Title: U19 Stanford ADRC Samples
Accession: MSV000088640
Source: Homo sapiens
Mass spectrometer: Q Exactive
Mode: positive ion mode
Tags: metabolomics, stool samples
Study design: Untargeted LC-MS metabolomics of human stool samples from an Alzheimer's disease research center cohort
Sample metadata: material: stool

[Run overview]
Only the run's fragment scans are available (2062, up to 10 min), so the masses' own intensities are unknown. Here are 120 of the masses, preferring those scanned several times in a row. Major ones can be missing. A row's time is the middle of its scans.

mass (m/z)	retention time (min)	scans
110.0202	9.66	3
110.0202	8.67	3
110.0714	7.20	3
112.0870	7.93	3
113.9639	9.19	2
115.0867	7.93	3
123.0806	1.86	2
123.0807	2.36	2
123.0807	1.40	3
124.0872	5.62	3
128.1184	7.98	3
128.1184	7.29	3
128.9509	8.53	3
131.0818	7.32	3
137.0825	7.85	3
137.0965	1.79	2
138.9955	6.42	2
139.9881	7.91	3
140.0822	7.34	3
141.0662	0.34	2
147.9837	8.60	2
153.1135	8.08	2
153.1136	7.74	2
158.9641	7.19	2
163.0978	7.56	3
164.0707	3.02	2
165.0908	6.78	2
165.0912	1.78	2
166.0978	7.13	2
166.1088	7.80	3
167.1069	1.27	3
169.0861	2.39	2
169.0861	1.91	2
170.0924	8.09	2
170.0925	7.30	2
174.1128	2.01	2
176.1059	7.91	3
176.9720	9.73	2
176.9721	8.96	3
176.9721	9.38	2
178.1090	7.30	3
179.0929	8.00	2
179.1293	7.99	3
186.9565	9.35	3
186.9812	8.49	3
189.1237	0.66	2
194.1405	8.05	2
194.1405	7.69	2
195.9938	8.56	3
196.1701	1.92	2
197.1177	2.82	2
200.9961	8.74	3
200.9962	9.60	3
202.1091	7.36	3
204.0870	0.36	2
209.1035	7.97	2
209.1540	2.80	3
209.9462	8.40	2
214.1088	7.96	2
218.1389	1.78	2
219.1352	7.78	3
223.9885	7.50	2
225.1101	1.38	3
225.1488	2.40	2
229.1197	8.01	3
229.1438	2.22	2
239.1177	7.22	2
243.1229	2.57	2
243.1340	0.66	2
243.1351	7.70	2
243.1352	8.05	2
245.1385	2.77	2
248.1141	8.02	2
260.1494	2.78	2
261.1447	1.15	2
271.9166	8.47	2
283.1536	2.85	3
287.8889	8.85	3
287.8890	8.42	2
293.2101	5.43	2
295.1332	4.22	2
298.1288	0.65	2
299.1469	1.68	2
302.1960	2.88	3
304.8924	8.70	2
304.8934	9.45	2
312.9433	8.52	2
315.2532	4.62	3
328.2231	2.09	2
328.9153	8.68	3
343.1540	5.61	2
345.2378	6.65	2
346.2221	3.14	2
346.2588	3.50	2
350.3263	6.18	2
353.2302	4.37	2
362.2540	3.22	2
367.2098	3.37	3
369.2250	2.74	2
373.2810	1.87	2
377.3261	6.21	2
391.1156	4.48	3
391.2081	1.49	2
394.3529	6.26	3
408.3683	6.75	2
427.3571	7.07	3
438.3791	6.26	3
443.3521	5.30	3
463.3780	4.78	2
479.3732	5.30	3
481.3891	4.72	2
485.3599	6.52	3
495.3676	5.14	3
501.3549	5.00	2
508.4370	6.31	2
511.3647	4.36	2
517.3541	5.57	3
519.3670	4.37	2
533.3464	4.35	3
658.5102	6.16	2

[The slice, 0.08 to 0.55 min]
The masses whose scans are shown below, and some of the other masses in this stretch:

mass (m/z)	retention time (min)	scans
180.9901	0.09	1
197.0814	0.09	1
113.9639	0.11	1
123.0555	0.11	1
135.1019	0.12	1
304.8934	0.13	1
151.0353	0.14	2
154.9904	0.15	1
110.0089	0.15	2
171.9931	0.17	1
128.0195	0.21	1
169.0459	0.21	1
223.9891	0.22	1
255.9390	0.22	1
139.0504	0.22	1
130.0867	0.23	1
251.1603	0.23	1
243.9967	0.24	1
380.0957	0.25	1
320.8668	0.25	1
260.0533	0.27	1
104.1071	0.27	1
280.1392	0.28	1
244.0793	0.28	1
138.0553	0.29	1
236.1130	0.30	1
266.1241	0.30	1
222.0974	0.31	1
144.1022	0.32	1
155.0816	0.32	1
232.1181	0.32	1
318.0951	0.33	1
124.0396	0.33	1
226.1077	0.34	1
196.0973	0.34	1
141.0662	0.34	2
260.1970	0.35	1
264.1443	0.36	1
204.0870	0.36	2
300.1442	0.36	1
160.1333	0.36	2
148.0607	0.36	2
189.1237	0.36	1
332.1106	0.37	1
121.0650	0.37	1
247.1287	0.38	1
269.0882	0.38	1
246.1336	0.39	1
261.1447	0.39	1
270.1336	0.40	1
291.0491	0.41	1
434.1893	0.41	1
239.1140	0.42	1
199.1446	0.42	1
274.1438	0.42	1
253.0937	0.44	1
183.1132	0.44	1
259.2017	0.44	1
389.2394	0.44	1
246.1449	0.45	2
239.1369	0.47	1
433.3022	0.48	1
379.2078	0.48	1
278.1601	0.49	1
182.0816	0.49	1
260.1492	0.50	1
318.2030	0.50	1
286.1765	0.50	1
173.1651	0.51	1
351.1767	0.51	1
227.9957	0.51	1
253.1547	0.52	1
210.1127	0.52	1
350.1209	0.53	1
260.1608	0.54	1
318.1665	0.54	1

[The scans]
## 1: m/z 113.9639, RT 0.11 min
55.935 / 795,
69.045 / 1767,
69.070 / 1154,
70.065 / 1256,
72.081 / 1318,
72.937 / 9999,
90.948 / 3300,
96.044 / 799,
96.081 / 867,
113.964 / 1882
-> Probably not a sample metabolite as such: iron adduct ion, FeC2H4NO+.

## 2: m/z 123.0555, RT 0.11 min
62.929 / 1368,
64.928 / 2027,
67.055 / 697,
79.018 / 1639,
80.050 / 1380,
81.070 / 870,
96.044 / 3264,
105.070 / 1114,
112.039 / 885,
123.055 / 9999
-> Likely formula C6H6N2O ([M+H]+, ion C6H7N2O+).

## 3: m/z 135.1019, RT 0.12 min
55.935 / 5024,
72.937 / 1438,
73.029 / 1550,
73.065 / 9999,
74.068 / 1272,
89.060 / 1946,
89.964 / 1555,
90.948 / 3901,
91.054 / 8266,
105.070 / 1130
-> Likely formula C6H14O3 ([M+H]+, ion C6H15O3+).

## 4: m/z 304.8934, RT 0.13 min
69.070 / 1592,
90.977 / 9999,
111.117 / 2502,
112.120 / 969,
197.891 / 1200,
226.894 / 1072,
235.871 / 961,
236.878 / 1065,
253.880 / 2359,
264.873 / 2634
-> Reads as inorganic or metal-containing ion.

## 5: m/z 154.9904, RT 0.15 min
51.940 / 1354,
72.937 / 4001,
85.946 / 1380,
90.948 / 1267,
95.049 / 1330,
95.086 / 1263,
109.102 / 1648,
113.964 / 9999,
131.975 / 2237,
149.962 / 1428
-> Probably not a sample metabolite as such: iron adduct ion, FeC4H7N2O+.

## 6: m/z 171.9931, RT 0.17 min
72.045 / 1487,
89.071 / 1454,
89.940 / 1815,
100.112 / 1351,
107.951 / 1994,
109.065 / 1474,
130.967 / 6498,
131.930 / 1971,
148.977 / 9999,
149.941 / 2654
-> Probably not a sample metabolite as such: iron adduct ion, FeC4H8N2O2+. A better scan would help confirm this.

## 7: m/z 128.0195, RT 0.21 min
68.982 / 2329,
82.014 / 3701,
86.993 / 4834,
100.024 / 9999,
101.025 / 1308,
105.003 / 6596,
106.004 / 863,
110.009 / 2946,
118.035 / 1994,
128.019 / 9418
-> Probably not a sample metabolite as such: magnesium adduct ion, MgC3H6NO3+.

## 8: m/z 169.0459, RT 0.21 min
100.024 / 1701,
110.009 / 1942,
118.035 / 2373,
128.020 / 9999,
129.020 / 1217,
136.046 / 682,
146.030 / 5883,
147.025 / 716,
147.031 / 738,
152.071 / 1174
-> Probably not a sample metabolite as such: magnesium adduct ion, MgC5H9N2O3+.

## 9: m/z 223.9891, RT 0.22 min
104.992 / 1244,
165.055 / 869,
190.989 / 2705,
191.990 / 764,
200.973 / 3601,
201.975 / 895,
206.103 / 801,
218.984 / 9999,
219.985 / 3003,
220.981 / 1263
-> Reads as metal adduct ion.

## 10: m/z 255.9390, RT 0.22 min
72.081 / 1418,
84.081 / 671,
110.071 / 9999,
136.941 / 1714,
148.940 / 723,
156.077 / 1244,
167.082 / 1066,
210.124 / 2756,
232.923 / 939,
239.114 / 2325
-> Reads as inorganic or metal-containing ion. A better scan would help confirm this.

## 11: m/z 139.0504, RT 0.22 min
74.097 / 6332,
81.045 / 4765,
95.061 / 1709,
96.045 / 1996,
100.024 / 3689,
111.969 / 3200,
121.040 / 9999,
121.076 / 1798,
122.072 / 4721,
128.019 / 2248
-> Likely formula C6H6N2O2 ([M+H]+, ion C6H7N2O2+).

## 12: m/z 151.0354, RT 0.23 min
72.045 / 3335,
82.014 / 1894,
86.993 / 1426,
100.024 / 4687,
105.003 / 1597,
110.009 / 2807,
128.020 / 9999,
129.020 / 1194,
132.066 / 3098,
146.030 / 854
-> Probably not a sample metabolite as such: magnesium adduct ion, MgC5H7N2O2+. A better scan would help confirm this.

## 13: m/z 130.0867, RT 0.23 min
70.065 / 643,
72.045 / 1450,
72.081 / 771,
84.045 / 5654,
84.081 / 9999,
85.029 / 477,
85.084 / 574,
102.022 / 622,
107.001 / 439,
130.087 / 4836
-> [M+H]+ of C6H11NO2; best candidate, uncertain: Pipecolic acid, O=C(O)C1CCCCN1. Class: Carboxylic acids and derivatives.
Candidates for C6H11NO2 [M+H]+, with the chance of each: Pipecolic acid, O=C(O)C1CCCCN1 0.67; something else 0.33
Peak assignments: 70.065 = C4H8N+ loss of C2H4O2; 72.045 = C3H6NO+ loss of C3H6O; 72.081 = C4H10N+ loss of C2H2O2; 84.045 = C4H6NO+ loss of C2H6O; 84.081 = C5H10N+ loss of CH2O2; 85.029 = C4H5O2+ loss of C2H7N; 130.087 = C6H12NO2+ (precursor)

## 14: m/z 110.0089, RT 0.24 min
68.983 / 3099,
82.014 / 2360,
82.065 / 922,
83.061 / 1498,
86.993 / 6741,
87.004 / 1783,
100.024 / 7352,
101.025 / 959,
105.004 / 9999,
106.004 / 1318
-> Probably not a sample metabolite as such: magnesium adduct ion, MgC3H4NO2+.

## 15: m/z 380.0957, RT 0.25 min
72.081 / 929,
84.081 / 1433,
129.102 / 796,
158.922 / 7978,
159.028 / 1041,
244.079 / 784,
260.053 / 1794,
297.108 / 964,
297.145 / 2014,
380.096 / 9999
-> Fragments with one fitting formula: 129.102 C6H13N2O+, 84.081 C5H10N+, 72.081 C4H10N+. Commonly read as 84.081 (lysine or pipecolate immonium), though other structures fit.

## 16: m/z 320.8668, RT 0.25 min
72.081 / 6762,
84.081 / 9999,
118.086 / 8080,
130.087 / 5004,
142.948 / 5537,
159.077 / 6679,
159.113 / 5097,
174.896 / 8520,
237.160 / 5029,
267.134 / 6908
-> Fragments with one fitting formula: 118.086 C5H12NO2+, 84.081 C5H10N+, 72.081 C4H10N+. Commonly read as 84.081 (lysine or pipecolate immonium), though other structures fit.

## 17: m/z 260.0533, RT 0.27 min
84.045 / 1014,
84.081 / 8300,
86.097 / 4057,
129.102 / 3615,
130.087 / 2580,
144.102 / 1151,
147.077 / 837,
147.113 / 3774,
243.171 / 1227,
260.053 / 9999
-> Tentative composition C6H15NO8P+. A better scan would help confirm this.
Peak assignments: 84.045 = C4H6NO+; 84.081 = C5H10N+; 86.097 = C5H12N+; 130.087 = C6H12NO2+; 260.053 = C6H15NO8P+ (precursor)

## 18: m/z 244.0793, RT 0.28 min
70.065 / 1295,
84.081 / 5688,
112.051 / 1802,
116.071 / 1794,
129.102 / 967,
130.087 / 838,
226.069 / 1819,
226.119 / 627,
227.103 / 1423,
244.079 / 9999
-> Likely formula C8H15NO6 ([M+Na]+, ion C8H15NNaO6+).
Candidates for C8H15NO6 [M+Na]+, with the chance of each: N-acetylglucosamine, CC(=O)NC1C(O)OC(CO)C(O)C1O 0.25; CN(C=O)C1C(O)OC(CO)C(O)C1O 0.14; N-Acetyl-D-Mannosamine, CC(=O)NC(C=O)C(O)C(O)C(O)CO 0.09; something else 0.52
Peak assignments: 70.065 = C4H8N+; 84.081 = C5H10N+; 116.071 = C5H10NO2+; 130.087 = C6H12NO2+; 226.069 = C8H13NNaO5+ loss of H2O; 244.079 = C8H15NNaO6+ (precursor)

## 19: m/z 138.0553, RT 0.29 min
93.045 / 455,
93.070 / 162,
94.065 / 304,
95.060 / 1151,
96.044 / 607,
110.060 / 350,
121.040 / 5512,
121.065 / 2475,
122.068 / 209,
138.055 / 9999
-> Tentative composition C7H8NO2+. Possibly formed in the source.

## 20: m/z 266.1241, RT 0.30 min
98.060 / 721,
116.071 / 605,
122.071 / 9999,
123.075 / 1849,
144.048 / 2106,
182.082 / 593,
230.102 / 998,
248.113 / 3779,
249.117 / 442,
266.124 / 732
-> Composition C10H20NO7+; not identified further.

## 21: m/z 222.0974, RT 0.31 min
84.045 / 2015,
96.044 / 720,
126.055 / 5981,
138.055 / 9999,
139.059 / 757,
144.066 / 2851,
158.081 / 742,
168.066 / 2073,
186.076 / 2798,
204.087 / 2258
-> Comes out with scan 18, and the two masses fit one molecule, C8H15NO6, as [M+Na]+ there and [M+H]+ here. Neutral formula C8H15NO6 ([M+H]+); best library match N-acetylglucosamine, SMILES CC(=O)NC1C(O)OC(CO)C(O)C1O. Regioisomers cannot be ruled out by MS2.
Peak assignments: 84.045 = C4H6NO+; 96.044 = C5H6NO+; 126.055 = C6H8NO2+; 138.055 = C7H8NO2+; 144.066 = C6H10NO3+ loss of C2H6O3; 168.066 = C8H10NO3+ loss of 3 H2O; 186.076 = C8H12NO4+ loss of 2 H2O; 204.087 = C8H14NO5+ HexNAc oxonium

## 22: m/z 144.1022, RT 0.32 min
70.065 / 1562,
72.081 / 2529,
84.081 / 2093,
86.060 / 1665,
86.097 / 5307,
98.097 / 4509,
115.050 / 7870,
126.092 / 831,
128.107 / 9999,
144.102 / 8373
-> Composition C7H14NO2+; not identified further. A better scan would help confirm this.

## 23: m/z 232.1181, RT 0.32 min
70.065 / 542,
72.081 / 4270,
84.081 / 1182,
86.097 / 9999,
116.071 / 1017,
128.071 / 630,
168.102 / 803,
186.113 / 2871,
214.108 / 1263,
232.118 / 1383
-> Composition C10H18NO5+; not identified further. Class: Carboxylic acids and derivatives. A better scan would help confirm this.
Peak assignments: 70.065 = C4H8N+; 72.081 = C4H10N+; 84.081 = C5H10N+; 86.097 = C5H12N+; 116.071 = C5H10NO2+; 128.071 = C6H10NO2+; 168.102 = C9H14NO2+ loss of CH2O2 + H2O; 186.113 = C9H16NO3+ loss of CH2O2; 214.108 = C10H16NO4+ loss of H2O; 232.118 = C10H18NO5+ (precursor)

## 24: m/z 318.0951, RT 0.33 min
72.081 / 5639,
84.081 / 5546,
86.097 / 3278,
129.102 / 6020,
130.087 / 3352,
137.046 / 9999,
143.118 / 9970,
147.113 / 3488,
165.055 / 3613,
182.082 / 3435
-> Tentative composition C11H21KNO7+. Another ion of the same compound would help confirm this.

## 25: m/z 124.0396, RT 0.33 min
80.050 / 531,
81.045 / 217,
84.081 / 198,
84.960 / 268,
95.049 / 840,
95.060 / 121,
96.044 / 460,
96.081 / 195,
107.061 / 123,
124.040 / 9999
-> Composition C6H6NO2+; not identified further.

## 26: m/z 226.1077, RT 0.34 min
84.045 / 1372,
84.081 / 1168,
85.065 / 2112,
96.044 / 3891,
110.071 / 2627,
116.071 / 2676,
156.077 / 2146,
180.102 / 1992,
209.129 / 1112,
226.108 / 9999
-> Likely formula C11H15NO4 ([M+H]+, ion C11H16NO4+).
Peak assignments: 84.045 = C4H6NO+; 84.081 = C5H10N+; 85.065 = C5H9O+; 96.044 = C5H6NO+; 116.071 = C5H10NO2+; 180.102 = C10H14NO2+ loss of CH2O2; 226.108 = C11H16NO4+ (precursor)

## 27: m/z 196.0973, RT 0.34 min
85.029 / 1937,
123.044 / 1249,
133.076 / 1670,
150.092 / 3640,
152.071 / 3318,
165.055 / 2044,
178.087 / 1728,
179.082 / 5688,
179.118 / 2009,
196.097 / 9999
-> Mass differences fit H2O to 178.087, CH5N to 165.055, CH2O2 to 150.092. Fragments with one fitting formula: 152.071 C8H10NO2+, 150.092 C9H12NO+, 133.076 C8H9N2+, 123.044 C7H7O2+, 85.029 C4H5O2+.

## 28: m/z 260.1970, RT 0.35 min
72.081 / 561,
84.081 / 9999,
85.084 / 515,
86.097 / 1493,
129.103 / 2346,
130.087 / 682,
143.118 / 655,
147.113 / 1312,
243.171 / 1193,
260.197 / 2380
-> [M+H]+ of C12H25N3O3; a weak lead is H-Lys-Leu-OH, CC(C)CC(NC(=O)C(N)CCCCN)C(=O)O or something close to it.
Peak assignments: 72.081 = C4H10N+; 84.081 = C5H10N+; 86.097 = C5H12N+; 129.103 = C6H13N2O+; 130.087 = C6H12NO2+; 143.118 = C7H15N2O+; 147.113 = C6H15N2O2+; 243.171 = C12H23N2O3+ loss of NH3; 260.197 = C12H26N3O3+ (precursor)

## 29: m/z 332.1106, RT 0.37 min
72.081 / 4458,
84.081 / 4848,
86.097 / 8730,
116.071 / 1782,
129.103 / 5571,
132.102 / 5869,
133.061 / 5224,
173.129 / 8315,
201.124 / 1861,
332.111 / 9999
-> Tentative composition C15H19NNaO6+. Another ion of the same compound would help confirm this.
Peak assignments: 72.081 = C4H10N+; 84.081 = C5H10N+; 86.097 = C5H12N+; 116.071 = C5H10NO2+; 132.102 = C6H14NO2+; 332.111 = C15H19NNaO6+ (precursor)

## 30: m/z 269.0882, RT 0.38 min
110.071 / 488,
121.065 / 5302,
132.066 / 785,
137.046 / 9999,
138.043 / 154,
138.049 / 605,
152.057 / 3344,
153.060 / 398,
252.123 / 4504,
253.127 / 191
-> [M+H]+ of C10H12N4O5; best candidate, uncertain: Inosine, O=c1nc[nH]c2c1ncn2C1OC(CO)C(O)C1O.
Candidates for C10H12N4O5 [M+H]+, with the chance of each: Inosine, O=c1nc[nH]c2c1ncn2C1OC(CO)C(O)C1O 0.58; Allopurinol riboside, OCC1OC(n2ncc3c(O)ncnc32)C(O)C1O 0.15; something else 0.27
Peak assignments: 110.071 = C5H8N3+; 121.065 = C8H9O+; 132.066 = C5H10NO3+; 137.046 = C5H5N4O+

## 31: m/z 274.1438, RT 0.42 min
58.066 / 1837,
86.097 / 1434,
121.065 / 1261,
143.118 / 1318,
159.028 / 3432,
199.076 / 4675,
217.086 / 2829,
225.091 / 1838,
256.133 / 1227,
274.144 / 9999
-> [M+H]+ of C16H19NO3; best candidate, uncertain: O-Desmethyl Galanthamine, CN1CCC23C=CC(O)CC2Oc2c(O)ccc(c23)C1.
Candidates for C16H19NO3 [M+H]+, with the chance of each: O-Desmethyl Galanthamine, CN1CCC23C=CC(O)CC2Oc2c(O)ccc(c23)C1 0.58; CN1CC2=CC(O)CC3Oc4c(O)ccc(c4C23C)C1 0.06; something else 0.36
Peak assignments: 58.066 = C3H8N+; 86.097 = C5H12N+; 121.065 = C8H9O+; 199.076 = C13H11O2+ loss of C3H9NO; 217.086 = C13H13O3+ loss of C3H7N; 225.091 = C15H13O2+; 256.133 = C16H18NO2+ loss of H2O; 274.144 = C16H20NO3+ (precursor)

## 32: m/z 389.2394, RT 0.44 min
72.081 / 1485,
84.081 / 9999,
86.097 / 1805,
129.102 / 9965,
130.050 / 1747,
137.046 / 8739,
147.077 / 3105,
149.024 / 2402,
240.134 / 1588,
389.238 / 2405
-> Likely formula C17H32N4O6 ([M+H]+, ion C17H33N4O6+).
Candidates for C17H32N4O6 [M+H]+, with the chance of each: Lys-Glu-Ile, CCC(C)C(NC(=O)C(CCC(=O)O)NC(=O)C(N)CCCCN)C(=O)O 0.08; Lys-Glu-Leu, CC(C)CC(NC(=O)C(CCC(=O)O)NC(=O)C(N)CCCCN)C(=O)O 0.08; something else 0.84
Peak assignments: 72.081 = C4H10N+; 84.081 = C5H10N+; 86.097 = C5H12N+; 129.102 = C6H13N2O+; 130.050 = C5H8NO3+; 137.046 = C5H5N4O+; 147.077 = C5H11N2O3+; 149.024 = C8H5O3+; 240.134 = C11H18N3O3+; 389.238 = C17H33N4O6+ (precursor)

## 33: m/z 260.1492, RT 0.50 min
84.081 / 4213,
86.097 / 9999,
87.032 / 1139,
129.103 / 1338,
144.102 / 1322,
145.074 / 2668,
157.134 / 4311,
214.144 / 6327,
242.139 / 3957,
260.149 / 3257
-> Tentative composition C12H22NO5+.
Peak assignments: 84.081 = C5H10N+; 86.097 = C5H12N+; 144.102 = C7H14NO2+; 214.144 = C11H20NO3+ loss of CH2O2; 242.139 = C12H20NO4+ loss of H2O; 260.149 = C12H22NO5+ (precursor)

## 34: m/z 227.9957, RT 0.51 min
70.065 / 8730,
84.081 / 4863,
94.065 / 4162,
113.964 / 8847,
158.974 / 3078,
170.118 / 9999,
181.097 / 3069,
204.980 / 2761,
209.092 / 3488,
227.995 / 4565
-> No annotation.

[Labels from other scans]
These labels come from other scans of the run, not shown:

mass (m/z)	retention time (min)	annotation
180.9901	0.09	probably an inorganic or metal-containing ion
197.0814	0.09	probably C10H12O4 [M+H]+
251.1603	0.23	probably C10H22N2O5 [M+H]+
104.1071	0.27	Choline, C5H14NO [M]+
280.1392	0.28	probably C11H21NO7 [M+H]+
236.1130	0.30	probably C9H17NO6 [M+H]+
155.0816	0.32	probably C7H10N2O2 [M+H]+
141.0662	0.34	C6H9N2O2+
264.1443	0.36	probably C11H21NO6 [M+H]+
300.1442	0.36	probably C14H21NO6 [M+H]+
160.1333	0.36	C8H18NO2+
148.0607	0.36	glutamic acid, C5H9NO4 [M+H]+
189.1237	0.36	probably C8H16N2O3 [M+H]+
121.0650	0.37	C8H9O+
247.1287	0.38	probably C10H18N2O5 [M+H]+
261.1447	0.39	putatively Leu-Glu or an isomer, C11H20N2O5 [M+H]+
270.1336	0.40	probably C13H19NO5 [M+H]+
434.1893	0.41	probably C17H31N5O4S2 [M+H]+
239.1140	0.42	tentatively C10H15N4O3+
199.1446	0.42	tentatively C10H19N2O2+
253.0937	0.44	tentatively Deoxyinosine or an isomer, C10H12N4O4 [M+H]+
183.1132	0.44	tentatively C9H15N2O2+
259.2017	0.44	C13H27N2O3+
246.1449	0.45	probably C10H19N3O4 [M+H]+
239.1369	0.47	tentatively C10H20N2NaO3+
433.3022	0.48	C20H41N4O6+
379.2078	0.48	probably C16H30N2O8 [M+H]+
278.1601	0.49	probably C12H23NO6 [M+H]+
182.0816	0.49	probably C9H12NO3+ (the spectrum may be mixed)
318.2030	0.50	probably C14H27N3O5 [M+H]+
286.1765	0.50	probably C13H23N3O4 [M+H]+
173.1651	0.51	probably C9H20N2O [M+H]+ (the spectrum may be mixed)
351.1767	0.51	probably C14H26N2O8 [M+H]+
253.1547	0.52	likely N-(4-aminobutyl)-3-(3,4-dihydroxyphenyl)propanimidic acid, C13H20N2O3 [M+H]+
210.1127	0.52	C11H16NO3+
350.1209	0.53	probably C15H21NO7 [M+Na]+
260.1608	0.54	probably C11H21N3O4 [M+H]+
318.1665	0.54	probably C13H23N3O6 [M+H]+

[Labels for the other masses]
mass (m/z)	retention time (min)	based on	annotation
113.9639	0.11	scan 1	probably an iron adduct ion
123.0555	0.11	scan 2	probably C6H6N2O [M+H]+
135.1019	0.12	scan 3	probably C6H14O3 [M+H]+
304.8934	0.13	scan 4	probably an inorganic or metal-containing ion
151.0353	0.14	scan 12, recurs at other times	probably a magnesium adduct ion (perhaps background, or a peak's tail)
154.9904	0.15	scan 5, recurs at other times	probably an iron adduct ion (perhaps background, or a peak's tail)
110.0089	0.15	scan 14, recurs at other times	probably a magnesium adduct ion (perhaps background, or a peak's tail)
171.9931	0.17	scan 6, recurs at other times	probably an iron adduct ion (perhaps background, or a peak's tail)
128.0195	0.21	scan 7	probably a magnesium adduct ion
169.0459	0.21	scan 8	probably a magnesium adduct ion
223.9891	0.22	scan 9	probably a metal adduct ion
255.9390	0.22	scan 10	probably an inorganic or metal-containing ion
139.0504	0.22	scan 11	probably C6H6N2O2 [M+H]+
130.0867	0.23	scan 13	tentatively Pipecolic acid, C6H11NO2 [M+H]+
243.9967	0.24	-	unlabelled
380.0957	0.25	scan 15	unlabelled
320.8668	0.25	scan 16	unlabelled
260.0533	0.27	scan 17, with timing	tentatively C6H15NO8P+, though it may just be [M+K]+ of the molecule that gives 222.0974 (putatively N-acetylglucosamine)
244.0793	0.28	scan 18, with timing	probably [M+Na]+ of the molecule that gives 222.0974 (putatively N-acetylglucosamine)
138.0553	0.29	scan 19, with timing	probably [M+H-NH3]+ of the molecule that gives 155.0816 (C7H10N2O2)
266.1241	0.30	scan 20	probably C10H20NO7+
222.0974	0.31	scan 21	putatively N-acetylglucosamine, C8H15NO6 [M+H]+
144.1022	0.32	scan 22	probably C7H14NO2+
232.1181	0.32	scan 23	probably C10H18NO5+
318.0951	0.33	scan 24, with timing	probably [M+K]+ of the molecule that gives 280.1392 (C11H21NO7)
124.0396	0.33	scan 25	probably C6H6NO2+
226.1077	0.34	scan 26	probably C11H15NO4 [M+H]+
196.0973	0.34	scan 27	unlabelled
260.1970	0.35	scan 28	tentatively H-Lys-Leu-OH or an isomer, C12H25N3O3 [M+H]+
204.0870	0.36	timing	probably [M+H-H2O]+ of the molecule that gives 222.0974 (putatively N-acetylglucosamine)
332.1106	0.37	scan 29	tentatively C15H19NNaO6+
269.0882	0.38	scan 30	tentatively Inosine, C10H12N4O5 [M+H]+
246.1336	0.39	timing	probably [M+H-H2O]+ of the molecule that gives 264.1443 (C11H21NO6)
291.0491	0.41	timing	probably [M+K]+ of the molecule that gives 253.0937 (tentatively Deoxyinosine or an isomer)
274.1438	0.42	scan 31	tentatively O-Desmethyl Galanthamine, C16H19NO3 [M+H]+
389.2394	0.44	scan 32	probably C17H32N4O6 [M+H]+
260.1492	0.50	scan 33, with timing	probably [M+H-H2O]+ of the molecule that gives 278.1601 (C12H23NO6)
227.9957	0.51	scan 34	unlabelled

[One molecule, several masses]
- At 0.28 min, 2 masses probably come from one molecule, C11H21NO7: 280.1392 [M+H]+ and 318.0951 [M+K]+.
- At 0.31 min, 3 masses probably come from one molecule, putatively N-acetylglucosamine (C8H15NO6): 222.0974 [M+H]+, 244.0793 [M+Na]+ and 204.0870 [M+H-H2O]+.
- At 0.32 min, 2 masses probably come from one molecule, C7H10N2O2: 155.0816 [M+H]+ and 138.0553 [M+H-NH3]+.
- At 0.36 min, 2 masses probably come from one molecule, C11H21NO6: 264.1443 [M+H]+ and 246.1336 [M+H-H2O]+.
- At 0.44 min, 2 masses probably come from one molecule, tentatively Deoxyinosine or an isomer (C10H12N4O4): 253.0937 [M+H]+ and 291.0491 [M+K]+.
- At 0.49 min, 2 masses probably come from one molecule, C12H23NO6: 278.1601 [M+H]+ and 260.1492 [M+H-H2O]+.